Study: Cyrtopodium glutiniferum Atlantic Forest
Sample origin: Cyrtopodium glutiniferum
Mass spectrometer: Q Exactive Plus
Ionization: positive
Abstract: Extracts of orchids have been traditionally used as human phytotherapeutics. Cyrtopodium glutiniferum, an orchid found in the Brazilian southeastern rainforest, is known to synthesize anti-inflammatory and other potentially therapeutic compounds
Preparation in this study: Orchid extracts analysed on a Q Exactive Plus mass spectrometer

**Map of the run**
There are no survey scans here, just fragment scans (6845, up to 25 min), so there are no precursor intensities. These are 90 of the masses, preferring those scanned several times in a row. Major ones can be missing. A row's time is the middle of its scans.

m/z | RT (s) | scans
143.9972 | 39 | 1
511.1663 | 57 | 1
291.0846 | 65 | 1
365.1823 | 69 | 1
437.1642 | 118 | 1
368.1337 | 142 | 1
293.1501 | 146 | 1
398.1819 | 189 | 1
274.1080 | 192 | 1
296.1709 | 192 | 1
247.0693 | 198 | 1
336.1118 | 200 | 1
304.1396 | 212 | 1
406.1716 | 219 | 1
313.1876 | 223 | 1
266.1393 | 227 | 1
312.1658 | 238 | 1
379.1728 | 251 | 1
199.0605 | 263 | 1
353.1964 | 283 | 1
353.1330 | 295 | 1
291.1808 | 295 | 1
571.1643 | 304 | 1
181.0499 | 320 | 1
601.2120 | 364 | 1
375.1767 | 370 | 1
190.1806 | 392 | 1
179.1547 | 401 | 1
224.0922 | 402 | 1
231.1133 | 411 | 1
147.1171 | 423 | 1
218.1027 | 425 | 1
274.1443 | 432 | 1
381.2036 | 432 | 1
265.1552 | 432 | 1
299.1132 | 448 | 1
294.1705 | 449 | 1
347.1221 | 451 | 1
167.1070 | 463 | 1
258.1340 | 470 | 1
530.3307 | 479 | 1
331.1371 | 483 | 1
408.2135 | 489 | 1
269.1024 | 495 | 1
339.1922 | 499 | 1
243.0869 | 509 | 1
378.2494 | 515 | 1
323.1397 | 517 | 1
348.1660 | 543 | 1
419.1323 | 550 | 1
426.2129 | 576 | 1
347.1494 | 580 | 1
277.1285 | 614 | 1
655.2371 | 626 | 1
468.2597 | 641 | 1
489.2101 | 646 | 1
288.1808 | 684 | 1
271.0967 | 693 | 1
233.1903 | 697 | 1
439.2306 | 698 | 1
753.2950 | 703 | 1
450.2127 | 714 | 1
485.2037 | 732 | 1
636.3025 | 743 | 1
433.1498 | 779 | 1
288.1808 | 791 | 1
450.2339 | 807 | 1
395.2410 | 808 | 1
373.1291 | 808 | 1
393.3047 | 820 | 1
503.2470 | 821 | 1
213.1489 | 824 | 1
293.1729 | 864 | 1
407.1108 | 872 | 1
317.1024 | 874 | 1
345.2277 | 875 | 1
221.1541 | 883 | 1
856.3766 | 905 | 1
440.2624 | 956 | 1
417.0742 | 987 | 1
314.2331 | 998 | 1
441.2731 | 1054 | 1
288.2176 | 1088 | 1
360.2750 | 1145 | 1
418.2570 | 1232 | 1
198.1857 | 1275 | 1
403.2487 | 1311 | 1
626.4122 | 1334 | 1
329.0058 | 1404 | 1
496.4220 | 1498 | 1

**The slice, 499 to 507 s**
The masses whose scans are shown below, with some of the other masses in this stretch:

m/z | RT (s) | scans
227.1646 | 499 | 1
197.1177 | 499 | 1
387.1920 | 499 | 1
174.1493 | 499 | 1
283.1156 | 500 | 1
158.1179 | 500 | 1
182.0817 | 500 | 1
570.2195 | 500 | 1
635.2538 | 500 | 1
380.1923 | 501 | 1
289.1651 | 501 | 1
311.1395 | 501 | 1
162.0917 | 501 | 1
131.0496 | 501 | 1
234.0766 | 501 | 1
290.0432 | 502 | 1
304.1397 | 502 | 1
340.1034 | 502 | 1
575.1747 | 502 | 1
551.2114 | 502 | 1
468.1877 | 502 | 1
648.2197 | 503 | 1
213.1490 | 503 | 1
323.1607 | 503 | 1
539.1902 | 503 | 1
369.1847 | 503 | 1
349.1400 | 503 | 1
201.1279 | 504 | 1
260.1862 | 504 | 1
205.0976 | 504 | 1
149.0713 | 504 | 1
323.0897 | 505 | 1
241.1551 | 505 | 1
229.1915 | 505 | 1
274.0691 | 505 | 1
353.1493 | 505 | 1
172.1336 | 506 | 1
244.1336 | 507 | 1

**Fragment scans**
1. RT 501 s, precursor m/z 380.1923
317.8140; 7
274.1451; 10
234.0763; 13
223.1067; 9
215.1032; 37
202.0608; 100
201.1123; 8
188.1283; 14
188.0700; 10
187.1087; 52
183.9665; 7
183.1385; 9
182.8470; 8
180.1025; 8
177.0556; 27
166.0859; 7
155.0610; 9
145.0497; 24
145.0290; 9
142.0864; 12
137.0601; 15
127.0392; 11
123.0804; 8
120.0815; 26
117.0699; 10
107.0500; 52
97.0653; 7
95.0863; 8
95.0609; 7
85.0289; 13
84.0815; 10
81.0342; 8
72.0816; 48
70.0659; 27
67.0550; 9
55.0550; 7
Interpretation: The ion is C16H30NO9+. This ion alone may not settle the call.
Peak formulas, by exact mass: 201.1123 C10H17O4+ (loss of C6H13NO5); 188.1283 C9H18NO3+ (loss of C7H12O6); 183.1385 C11H19O2+ (loss of C5H11NO7); 180.1025 C10H14NO2+; 177.0556 C10H9O3+; 145.0497 C6H9O4+; 145.0290 C9H5O2+; 142.0864 C7H12NO2+; 137.0601 C8H9O2+; 127.0392 C6H7O3+; 123.0804 C8H11O+; 120.0815 C8H10N+; 117.0699 C9H9+; 107.0500 C7H7O+; 97.0653 C6H9O+; 95.0863 C7H11+; 85.0289 C4H5O2+; 84.0815 C5H10N+; 81.0342 C5H5O+; 72.0816 C4H10N+; 70.0659 C4H8N+; 67.0550 C5H7+; 55.0550 C4H7+

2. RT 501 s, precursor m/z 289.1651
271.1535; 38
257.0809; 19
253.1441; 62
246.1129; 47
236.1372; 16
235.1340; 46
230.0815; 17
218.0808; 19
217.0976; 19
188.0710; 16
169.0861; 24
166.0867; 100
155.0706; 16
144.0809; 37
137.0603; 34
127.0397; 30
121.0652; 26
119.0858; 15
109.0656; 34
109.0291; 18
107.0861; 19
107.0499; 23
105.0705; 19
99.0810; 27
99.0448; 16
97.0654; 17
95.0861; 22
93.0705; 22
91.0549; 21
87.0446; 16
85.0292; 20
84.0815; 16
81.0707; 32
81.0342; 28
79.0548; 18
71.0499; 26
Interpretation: Losses from the precursor: 2 H2O to 253.1441, 3 H2O to 235.1340. Low-mass fragments fit 155.0706 C8H11O3+, 127.0397 C6H7O3+, 109.0656 C7H9O+, 107.0861 C8H11+, 99.0810 C6H11O+, 99.0448 C5H7O2+, 97.0654 C6H9O+, 95.0861 C7H11+, 93.0705 C7H9+, 87.0446 C4H7O2+, 85.0292 C4H5O2+, 84.0815 C5H10N+, 81.0707 C6H9+, 81.0342 C5H5O+, 79.0548 C6H7+, 71.0499 C4H7O+. Commonly read as 84.0815 (lysine or pipecolate immonium), though other structures fit.

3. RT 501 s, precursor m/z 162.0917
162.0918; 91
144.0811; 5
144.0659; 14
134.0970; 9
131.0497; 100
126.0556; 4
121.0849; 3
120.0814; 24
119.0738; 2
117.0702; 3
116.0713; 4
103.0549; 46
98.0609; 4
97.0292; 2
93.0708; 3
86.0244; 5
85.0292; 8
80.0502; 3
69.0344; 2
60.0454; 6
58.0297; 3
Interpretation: The ion is C10H12NO+.
Peak formulas, by exact mass: 162.0918 C10H12NO+ precursor; 144.0811 C10H10N+ (loss of H2O); 134.0970 C9H12N+ (loss of CO); 131.0497 C9H7O+ (loss of CH5N); 120.0814 C8H10N+ (loss of C2H2O); 103.0549 C8H7+ (loss of C2H5NO); 60.0454 C2H6NO+ (loss of C8H6)

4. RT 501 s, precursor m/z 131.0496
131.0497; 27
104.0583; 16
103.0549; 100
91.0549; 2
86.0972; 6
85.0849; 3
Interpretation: The ion is C9H7O+. This scan alone may not settle the call.
Peak formulas, by exact mass: 131.0497 C9H7O+ precursor; 103.0549 C8H7+ (loss of CO)

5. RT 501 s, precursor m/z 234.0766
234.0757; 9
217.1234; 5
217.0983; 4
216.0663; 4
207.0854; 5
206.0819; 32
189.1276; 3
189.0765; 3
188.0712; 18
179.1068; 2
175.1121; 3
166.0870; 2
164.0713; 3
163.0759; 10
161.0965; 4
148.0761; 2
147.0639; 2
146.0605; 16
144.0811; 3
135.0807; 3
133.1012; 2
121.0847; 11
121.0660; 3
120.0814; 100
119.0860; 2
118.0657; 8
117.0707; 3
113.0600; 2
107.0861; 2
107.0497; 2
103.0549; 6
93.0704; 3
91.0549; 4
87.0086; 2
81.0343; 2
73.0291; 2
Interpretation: [M+H-H2O]+ of C12H13NO5; best candidate, uncertain: n-carboxyacetyl-d-phenylalanine, O=C(O)CC(=O)NC(Cc1ccccc1)C(=O)O.
Peak formulas, by exact mass: 234.0757 C12H12NO4+ precursor; 216.0663 C12H10NO3+ (loss of H2O); 206.0819 C11H12NO3+ (loss of CO); 188.0712 C11H10NO2+ (loss of CH2O2); 163.0759 C10H11O2+ (loss of C2HNO2); 146.0605 C9H8NO+ (loss of C3H4O3); 120.0814 C8H10N+ (loss of C4H2O4); 118.0657 C8H8N+ (loss of C4H4O4); 103.0549 C8H7+ (loss of C4H5NO4)
Chance of each structure for C12H13NO5 [M+H-H2O]+: n-carboxyacetyl-d-phenylalanine, O=C(O)CC(=O)NC(Cc1ccccc1)C(=O)O, p=0.51; other, p=0.49

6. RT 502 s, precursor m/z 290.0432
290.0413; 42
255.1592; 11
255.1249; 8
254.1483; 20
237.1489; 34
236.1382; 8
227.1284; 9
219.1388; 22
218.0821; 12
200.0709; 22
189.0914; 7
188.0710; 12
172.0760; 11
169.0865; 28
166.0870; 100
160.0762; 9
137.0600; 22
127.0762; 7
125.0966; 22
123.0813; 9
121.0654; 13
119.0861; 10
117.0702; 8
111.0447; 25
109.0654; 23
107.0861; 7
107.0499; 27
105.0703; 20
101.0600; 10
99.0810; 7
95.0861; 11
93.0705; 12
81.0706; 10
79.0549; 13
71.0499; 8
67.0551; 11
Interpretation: [M+K]+ of C12H13NO5; best candidate, uncertain: n-carboxyacetyl-d-phenylalanine, O=C(O)CC(=O)NC(Cc1ccccc1)C(=O)O. This ion alone may not settle the call.
Peak formulas, by exact mass: 290.0413 C12H13KNO5+ precursor; 200.0709 C12H10NO2+; 188.0710 C11H10NO2+ (loss of CH3KO3); 172.0760 C11H10NO+ (loss of CH3KO4); 169.0865 C9H13O3+ (loss of C3KNO2); 166.0870 C9H12NO2+ (loss of C3HKO3); 160.0762 C10H10NO+ (loss of C2H3KO4); 137.0600 C8H9O2+ (loss of C4H4KNO3); 127.0762 C7H11O2+ (loss of C5H2KNO3); 123.0813 C8H11O+ (loss of C4H2KNO4); 121.0654 C8H9O+ (loss of C4H4KNO4); 119.0861 C9H11+ (loss of C3H2KNO5); 117.0702 C9H9+ (loss of C3H4KNO5); 111.0447 C6H7O2+ (loss of C6H6KNO3); 109.0654 C7H9O+ (loss of C5H4KNO4); 107.0861 C8H11+ (loss of C4H2KNO5); 107.0499 C7H7O+ (loss of C5H6KNO4); 105.0703 C8H9+ (loss of C4H4KNO5); 101.0600 C5H9O2+ (loss of C7H4KNO3); 99.0810 C6H11O+ (loss of C6H2KNO4); 95.0861 C7H11+ (loss of C5H2KNO5); 93.0705 C7H9+ (loss of C5H4KNO5); 81.0706 C6H9+; 79.0549 C6H7+; 71.0499 C4H7O+; 67.0551 C5H7+

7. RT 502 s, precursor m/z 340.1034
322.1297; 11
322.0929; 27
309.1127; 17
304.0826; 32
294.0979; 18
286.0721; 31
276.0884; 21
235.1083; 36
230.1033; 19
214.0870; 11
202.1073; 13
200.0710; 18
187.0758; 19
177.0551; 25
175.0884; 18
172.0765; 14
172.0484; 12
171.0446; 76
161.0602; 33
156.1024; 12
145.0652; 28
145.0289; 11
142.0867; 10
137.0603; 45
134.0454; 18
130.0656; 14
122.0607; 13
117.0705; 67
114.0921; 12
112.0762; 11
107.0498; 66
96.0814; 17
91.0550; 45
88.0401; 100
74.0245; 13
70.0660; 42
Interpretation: C15H18NO8+; most likely C15H17NO8 as [M+H]+. No structure assigned.
Peak formulas, by exact mass: 322.0929 C15H16NO7+ (loss of H2O); 304.0826 C15H14NO6+ (loss of 2 H2O); 294.0979 C14H16NO6+ (loss of CH2O2); 286.0721 C15H12NO5+ (loss of 3 H2O); 276.0884 C14H14NO5+ (loss of CH2O2 + H2O); 214.0870 C13H12NO2+ (loss of C2H6O6); 200.0710 C12H10NO2+ (loss of C3H8O6); 187.0758 C12H11O2+ (loss of C3H7NO6); 177.0551 C10H9O3+ (loss of C5H9NO5); 172.0765 C11H10NO+ (loss of C4H8O7); 171.0446 C11H7O2+ (loss of C4H11NO6); 161.0602 C10H9O2+ (loss of C5H9NO6); 156.1024 C8H14NO2+ (loss of C7H4O6); 145.0652 C10H9O+ (loss of C5H9NO7); 145.0289 C9H5O2+ (loss of C6H13NO6); 142.0867 C7H12NO2+ (loss of C8H6O6); 137.0603 C8H9O2+; 134.0454 C4H8NO4+; 130.0656 C9H8N+; 122.0607 C7H8NO+; 117.0705 C9H9+; 114.0921 C6H12NO+; 112.0762 C6H10NO+; 107.0498 C7H7O+; 96.0814 C6H10N+; 91.0550 C7H7+; 88.0401 C3H6NO2+; 74.0245 C2H4NO2+; 70.0660 C4H8N+

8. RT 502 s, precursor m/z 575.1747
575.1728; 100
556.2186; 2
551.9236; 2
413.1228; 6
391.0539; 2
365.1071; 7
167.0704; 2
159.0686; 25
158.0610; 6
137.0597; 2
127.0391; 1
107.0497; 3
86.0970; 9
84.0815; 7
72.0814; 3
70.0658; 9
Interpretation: Losses from the precursor: C6H10O5 to 413.1228. Low-mass fragments fit 127.0391 C6H7O3+, 107.0497 C7H7O+, 86.0970 C5H12N+, 84.0815 C5H10N+, 72.0814 C4H10N+, 70.0658 C4H8N+. Commonly read as 86.0970 (leucine or isoleucine immonium), 84.0815 (lysine or pipecolate immonium), 70.0658 (proline immonium), though other structures fit.

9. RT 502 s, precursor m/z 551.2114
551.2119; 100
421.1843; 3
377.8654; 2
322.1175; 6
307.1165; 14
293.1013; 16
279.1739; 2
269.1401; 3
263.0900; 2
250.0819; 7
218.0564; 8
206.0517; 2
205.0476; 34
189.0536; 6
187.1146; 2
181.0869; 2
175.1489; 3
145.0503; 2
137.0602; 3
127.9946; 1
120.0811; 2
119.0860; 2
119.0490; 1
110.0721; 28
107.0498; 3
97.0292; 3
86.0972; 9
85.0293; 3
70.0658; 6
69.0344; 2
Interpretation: Low-mass fragments fit 145.0503 C6H9O4+, 119.0860 C9H11+, 110.0721 C5H8N3+, 107.0498 C7H7O+, 97.0292 C5H5O2+, 86.0972 C5H12N+, 85.0293 C4H5O2+, 70.0658 C4H8N+. Commonly read as 110.0721 (histidine immonium), 86.0972 (leucine or isoleucine immonium), 70.0658 (proline immonium), though other structures fit.

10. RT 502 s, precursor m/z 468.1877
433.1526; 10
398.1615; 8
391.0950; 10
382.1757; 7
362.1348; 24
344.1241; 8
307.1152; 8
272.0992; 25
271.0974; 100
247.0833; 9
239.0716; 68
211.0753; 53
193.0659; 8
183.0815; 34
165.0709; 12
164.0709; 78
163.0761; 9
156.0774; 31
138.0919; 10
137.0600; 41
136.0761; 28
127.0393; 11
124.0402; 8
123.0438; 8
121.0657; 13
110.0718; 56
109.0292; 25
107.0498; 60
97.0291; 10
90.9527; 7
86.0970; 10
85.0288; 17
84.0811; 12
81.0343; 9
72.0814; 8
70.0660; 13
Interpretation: Ion formula probably C22H30NO10+.
Peak formulas, by exact mass: 433.1526 C22H25O9+ (loss of H2O + NH3); 271.0974 C16H15O4+ (loss of C6H15NO6); 247.0833 C10H15O7+; 239.0716 C15H11O3+; 193.0659 C14H9O+; 183.0815 C13H11O+; 165.0709 C13H9+; 164.0709 C9H10NO2+; 163.0761 C10H11O2+; 137.0600 C8H9O2+; 127.0393 C6H7O3+; 123.0438 C7H7O2+; 121.0657 C8H9O+; 109.0292 C6H5O2+; 107.0498 C7H7O+; 97.0291 C5H5O2+; 85.0288 C4H5O2+; 81.0343 C5H5O+

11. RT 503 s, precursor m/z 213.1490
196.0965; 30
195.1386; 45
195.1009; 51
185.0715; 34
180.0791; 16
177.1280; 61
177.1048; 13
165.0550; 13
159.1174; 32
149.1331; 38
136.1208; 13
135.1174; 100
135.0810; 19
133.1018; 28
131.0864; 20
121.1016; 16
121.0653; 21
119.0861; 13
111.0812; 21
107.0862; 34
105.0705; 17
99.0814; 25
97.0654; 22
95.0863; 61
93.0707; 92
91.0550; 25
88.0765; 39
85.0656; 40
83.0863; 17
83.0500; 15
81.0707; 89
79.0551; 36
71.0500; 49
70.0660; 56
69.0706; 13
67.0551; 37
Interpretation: Losses from the precursor: H2O to 195.1386, 2 H2O to 177.1280, 3 H2O to 159.1174, CH2O2 + H2O to 149.1331. Low-mass fragments fit 149.1331 C11H17+, 135.1174 C10H15+, 121.1016 C9H13+, 111.0812 C7H11O+, 107.0862 C8H11+, 99.0814 C6H11O+, 97.0654 C6H9O+, 95.0863 C7H11+, 93.0707 C7H9+, 85.0656 C5H9O+, 83.0863 C6H11+, 83.0500 C5H7O+, 81.0707 C6H9+, 79.0551 C6H7+, 71.0500 C4H7O+, 69.0706 C5H9+.

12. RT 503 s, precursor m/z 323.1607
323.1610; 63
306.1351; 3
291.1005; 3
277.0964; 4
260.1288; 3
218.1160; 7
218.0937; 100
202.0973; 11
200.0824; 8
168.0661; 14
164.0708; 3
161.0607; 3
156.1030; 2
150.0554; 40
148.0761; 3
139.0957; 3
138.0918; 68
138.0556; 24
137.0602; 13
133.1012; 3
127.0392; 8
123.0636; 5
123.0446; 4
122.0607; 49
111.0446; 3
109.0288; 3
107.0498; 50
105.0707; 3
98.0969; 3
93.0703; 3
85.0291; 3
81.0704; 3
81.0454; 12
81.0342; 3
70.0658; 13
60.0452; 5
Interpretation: C16H23N2O5+; most likely C16H22N2O5 as [M+H]+. No structure assigned.
Peak formulas, by exact mass: 323.1610 C16H23N2O5+ precursor; 168.0661 C8H10NO3+ (loss of C8H13NO2); 150.0554 C8H8NO2+ (loss of C8H15NO3); 138.0918 C8H12NO+ (loss of C8H11NO4); 138.0556 C7H8NO2+ (loss of C9H15NO3); 137.0602 C8H9O2+ (loss of C8H14N2O3); 127.0392 C6H7O3+ (loss of C10H16N2O2); 122.0607 C7H8NO+; 107.0498 C7H7O+; 81.0454 C4H5N2+; 70.0658 C4H8N+; 60.0452 C2H6NO+

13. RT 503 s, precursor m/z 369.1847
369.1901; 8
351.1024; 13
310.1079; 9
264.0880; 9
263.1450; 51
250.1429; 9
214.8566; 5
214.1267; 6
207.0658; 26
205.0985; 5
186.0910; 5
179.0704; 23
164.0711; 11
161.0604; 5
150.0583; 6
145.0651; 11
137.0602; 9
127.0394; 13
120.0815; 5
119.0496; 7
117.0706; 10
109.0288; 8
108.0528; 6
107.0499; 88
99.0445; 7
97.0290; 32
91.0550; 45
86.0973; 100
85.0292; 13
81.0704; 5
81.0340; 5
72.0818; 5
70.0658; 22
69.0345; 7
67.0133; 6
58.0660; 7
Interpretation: Low-mass fragments fit 145.0651 C10H9O+, 127.0394 C6H7O3+, 117.0706 C9H9+, 109.0288 C6H5O2+, 107.0499 C7H7O+, 99.0445 C5H7O2+, 97.0290 C5H5O2+, 91.0550 C7H7+, 86.0973 C5H12N+, 85.0292 C4H5O2+, 81.0340 C5H5O+, 70.0658 C4H8N+, 58.0660 C3H8N+. Commonly read as 91.0550 (benzyl or tropylium), 86.0973 (leucine or isoleucine immonium), 70.0658 (proline immonium), though other structures fit.

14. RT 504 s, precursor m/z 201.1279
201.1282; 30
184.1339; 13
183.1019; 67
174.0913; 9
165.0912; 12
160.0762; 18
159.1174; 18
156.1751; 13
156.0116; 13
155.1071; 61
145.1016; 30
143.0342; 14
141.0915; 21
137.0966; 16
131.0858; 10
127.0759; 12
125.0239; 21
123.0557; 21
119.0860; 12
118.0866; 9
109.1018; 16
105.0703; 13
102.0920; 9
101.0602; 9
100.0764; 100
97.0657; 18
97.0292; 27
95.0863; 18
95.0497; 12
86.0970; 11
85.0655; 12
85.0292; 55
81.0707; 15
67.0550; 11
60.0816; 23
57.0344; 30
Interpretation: Losses from the precursor: C2H2O to 159.1174. Low-mass fragments fit 159.1174 C12H15+, 145.1016 C11H13+, 131.0858 C10H11+, 119.0860 C9H11+, 109.1018 C8H13+, 105.0703 C8H9+, 97.0657 C6H9O+, 95.0863 C7H11+, 95.0497 C6H7O+, 81.0707 C6H9+, 67.0550 C5H7+.

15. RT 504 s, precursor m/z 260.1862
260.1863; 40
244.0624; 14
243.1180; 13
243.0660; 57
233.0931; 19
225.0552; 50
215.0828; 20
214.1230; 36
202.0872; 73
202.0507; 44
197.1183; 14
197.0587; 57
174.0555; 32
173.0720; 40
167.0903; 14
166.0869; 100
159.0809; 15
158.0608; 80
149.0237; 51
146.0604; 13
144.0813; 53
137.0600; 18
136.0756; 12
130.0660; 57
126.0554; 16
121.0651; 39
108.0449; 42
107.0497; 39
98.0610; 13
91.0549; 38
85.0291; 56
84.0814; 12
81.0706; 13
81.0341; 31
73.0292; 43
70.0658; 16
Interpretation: Ion formula probably C13H26NO4+. This spectrum alone may not be enough to confirm it. Much of the strong signal is not assigned to this ion.

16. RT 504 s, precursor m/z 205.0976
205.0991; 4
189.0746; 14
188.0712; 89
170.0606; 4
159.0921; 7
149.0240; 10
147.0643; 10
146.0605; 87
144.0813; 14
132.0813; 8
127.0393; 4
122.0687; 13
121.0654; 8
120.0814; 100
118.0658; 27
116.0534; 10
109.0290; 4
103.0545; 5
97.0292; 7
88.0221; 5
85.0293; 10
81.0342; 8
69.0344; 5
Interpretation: The ion is C11H13N2O2+.
Peak formulas, by exact mass: 205.0991 C11H13N2O2+ precursor; 188.0712 C11H10NO2+ (loss of NH3); 159.0921 C10H11N2+ (loss of CH2O2); 146.0605 C9H8NO+ (loss of C2H5NO); 144.0813 C10H10N+ (loss of CH3NO2); 132.0813 C9H10N+ (loss of C2H3NO2); 121.0654 C8H9O+ (loss of C3H4N2O); 120.0814 C8H10N+ (loss of C3H3NO2); 118.0658 C8H8N+ (loss of C3H5NO2); 109.0290 C6H5O2+ (loss of C5H8N2); 103.0545 C8H7+ (loss of C3H6N2O2); 97.0292 C5H5O2+ (loss of C6H8N2); 85.0293 C4H5O2+ (loss of C7H8N2); 81.0342 C5H5O+ (loss of C6H8N2O); 69.0344 C4H5O+ (loss of C7H8N2O)

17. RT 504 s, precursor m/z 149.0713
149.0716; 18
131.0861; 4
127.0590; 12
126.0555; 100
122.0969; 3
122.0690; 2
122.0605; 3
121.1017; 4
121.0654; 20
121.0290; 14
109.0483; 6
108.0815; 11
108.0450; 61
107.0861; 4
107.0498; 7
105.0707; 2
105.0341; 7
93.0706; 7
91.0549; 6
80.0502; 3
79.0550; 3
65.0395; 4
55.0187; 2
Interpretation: Ion formula probably C8H9N2O+.

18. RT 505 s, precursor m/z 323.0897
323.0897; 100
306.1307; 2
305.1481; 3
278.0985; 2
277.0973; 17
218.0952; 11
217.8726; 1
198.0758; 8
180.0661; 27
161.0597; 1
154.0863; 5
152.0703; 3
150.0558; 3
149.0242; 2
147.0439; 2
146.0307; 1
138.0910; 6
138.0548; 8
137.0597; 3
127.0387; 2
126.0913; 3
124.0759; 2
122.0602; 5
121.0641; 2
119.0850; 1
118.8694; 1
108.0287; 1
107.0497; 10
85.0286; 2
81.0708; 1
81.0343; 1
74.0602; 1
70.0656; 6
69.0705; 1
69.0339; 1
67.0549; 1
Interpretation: Low-mass fragments fit 124.0759 C7H10NO+, 122.0602 C7H8NO+, 107.0497 C7H7O+, 85.0286 C4H5O2+, 81.0708 C6H9+, 70.0656 C4H8N+, 69.0705 C5H9+, 69.0339 C4H5O+. Commonly read as 70.0656 (proline immonium), though other structures fit.

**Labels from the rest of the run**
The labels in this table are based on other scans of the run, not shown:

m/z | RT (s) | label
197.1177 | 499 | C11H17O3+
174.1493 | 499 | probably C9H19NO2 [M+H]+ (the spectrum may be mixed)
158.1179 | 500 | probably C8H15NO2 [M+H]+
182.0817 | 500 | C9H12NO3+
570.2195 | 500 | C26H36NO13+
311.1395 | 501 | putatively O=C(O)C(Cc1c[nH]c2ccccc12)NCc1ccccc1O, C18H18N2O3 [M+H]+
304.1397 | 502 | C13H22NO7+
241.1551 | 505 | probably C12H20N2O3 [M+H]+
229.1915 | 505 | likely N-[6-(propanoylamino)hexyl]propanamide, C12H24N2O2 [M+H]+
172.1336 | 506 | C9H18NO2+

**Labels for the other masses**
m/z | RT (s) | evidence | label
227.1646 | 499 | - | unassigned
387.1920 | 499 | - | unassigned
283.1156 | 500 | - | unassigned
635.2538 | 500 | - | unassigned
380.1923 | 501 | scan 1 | probably C16H30NO9+
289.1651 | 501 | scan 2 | unassigned
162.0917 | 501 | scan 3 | C10H12NO+
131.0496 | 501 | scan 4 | probably C9H7O+
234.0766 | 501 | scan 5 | tentatively n-carboxyacetyl-d-phenylalanine, C12H13NO5 [M+H-H2O]+
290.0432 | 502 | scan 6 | tentatively n-carboxyacetyl-d-phenylalanine, C12H13NO5 [M+K]+
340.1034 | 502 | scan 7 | probably C15H17NO8 [M+H]+
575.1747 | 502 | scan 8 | unassigned
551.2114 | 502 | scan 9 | unassigned
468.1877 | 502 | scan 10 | tentatively C22H30NO10+
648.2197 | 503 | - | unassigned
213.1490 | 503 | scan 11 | unassigned
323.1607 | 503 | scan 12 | probably C16H22N2O5 [M+H]+
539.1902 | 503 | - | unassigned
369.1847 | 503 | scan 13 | unassigned
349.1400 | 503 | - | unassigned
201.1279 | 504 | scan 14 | unassigned
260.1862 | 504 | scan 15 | tentatively C13H26NO4+ (the spectrum may be mixed)
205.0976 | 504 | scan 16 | C11H13N2O2+
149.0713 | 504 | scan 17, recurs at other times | tentatively C8H9N2O+ (perhaps background, or a peak's tail)
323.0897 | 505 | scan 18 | unassigned
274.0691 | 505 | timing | probably [M+Na]+ of the molecule that gives 290.0432 (tentatively n-carboxyacetyl-d-phenylalanine)
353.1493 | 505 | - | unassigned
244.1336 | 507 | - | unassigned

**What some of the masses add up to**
- At 502 s, 2 masses probably come from one molecule, tentatively n-carboxyacetyl-d-phenylalanine (C12H13NO5): 290.0432 [M+K]+ and 274.0691 [M+Na]+.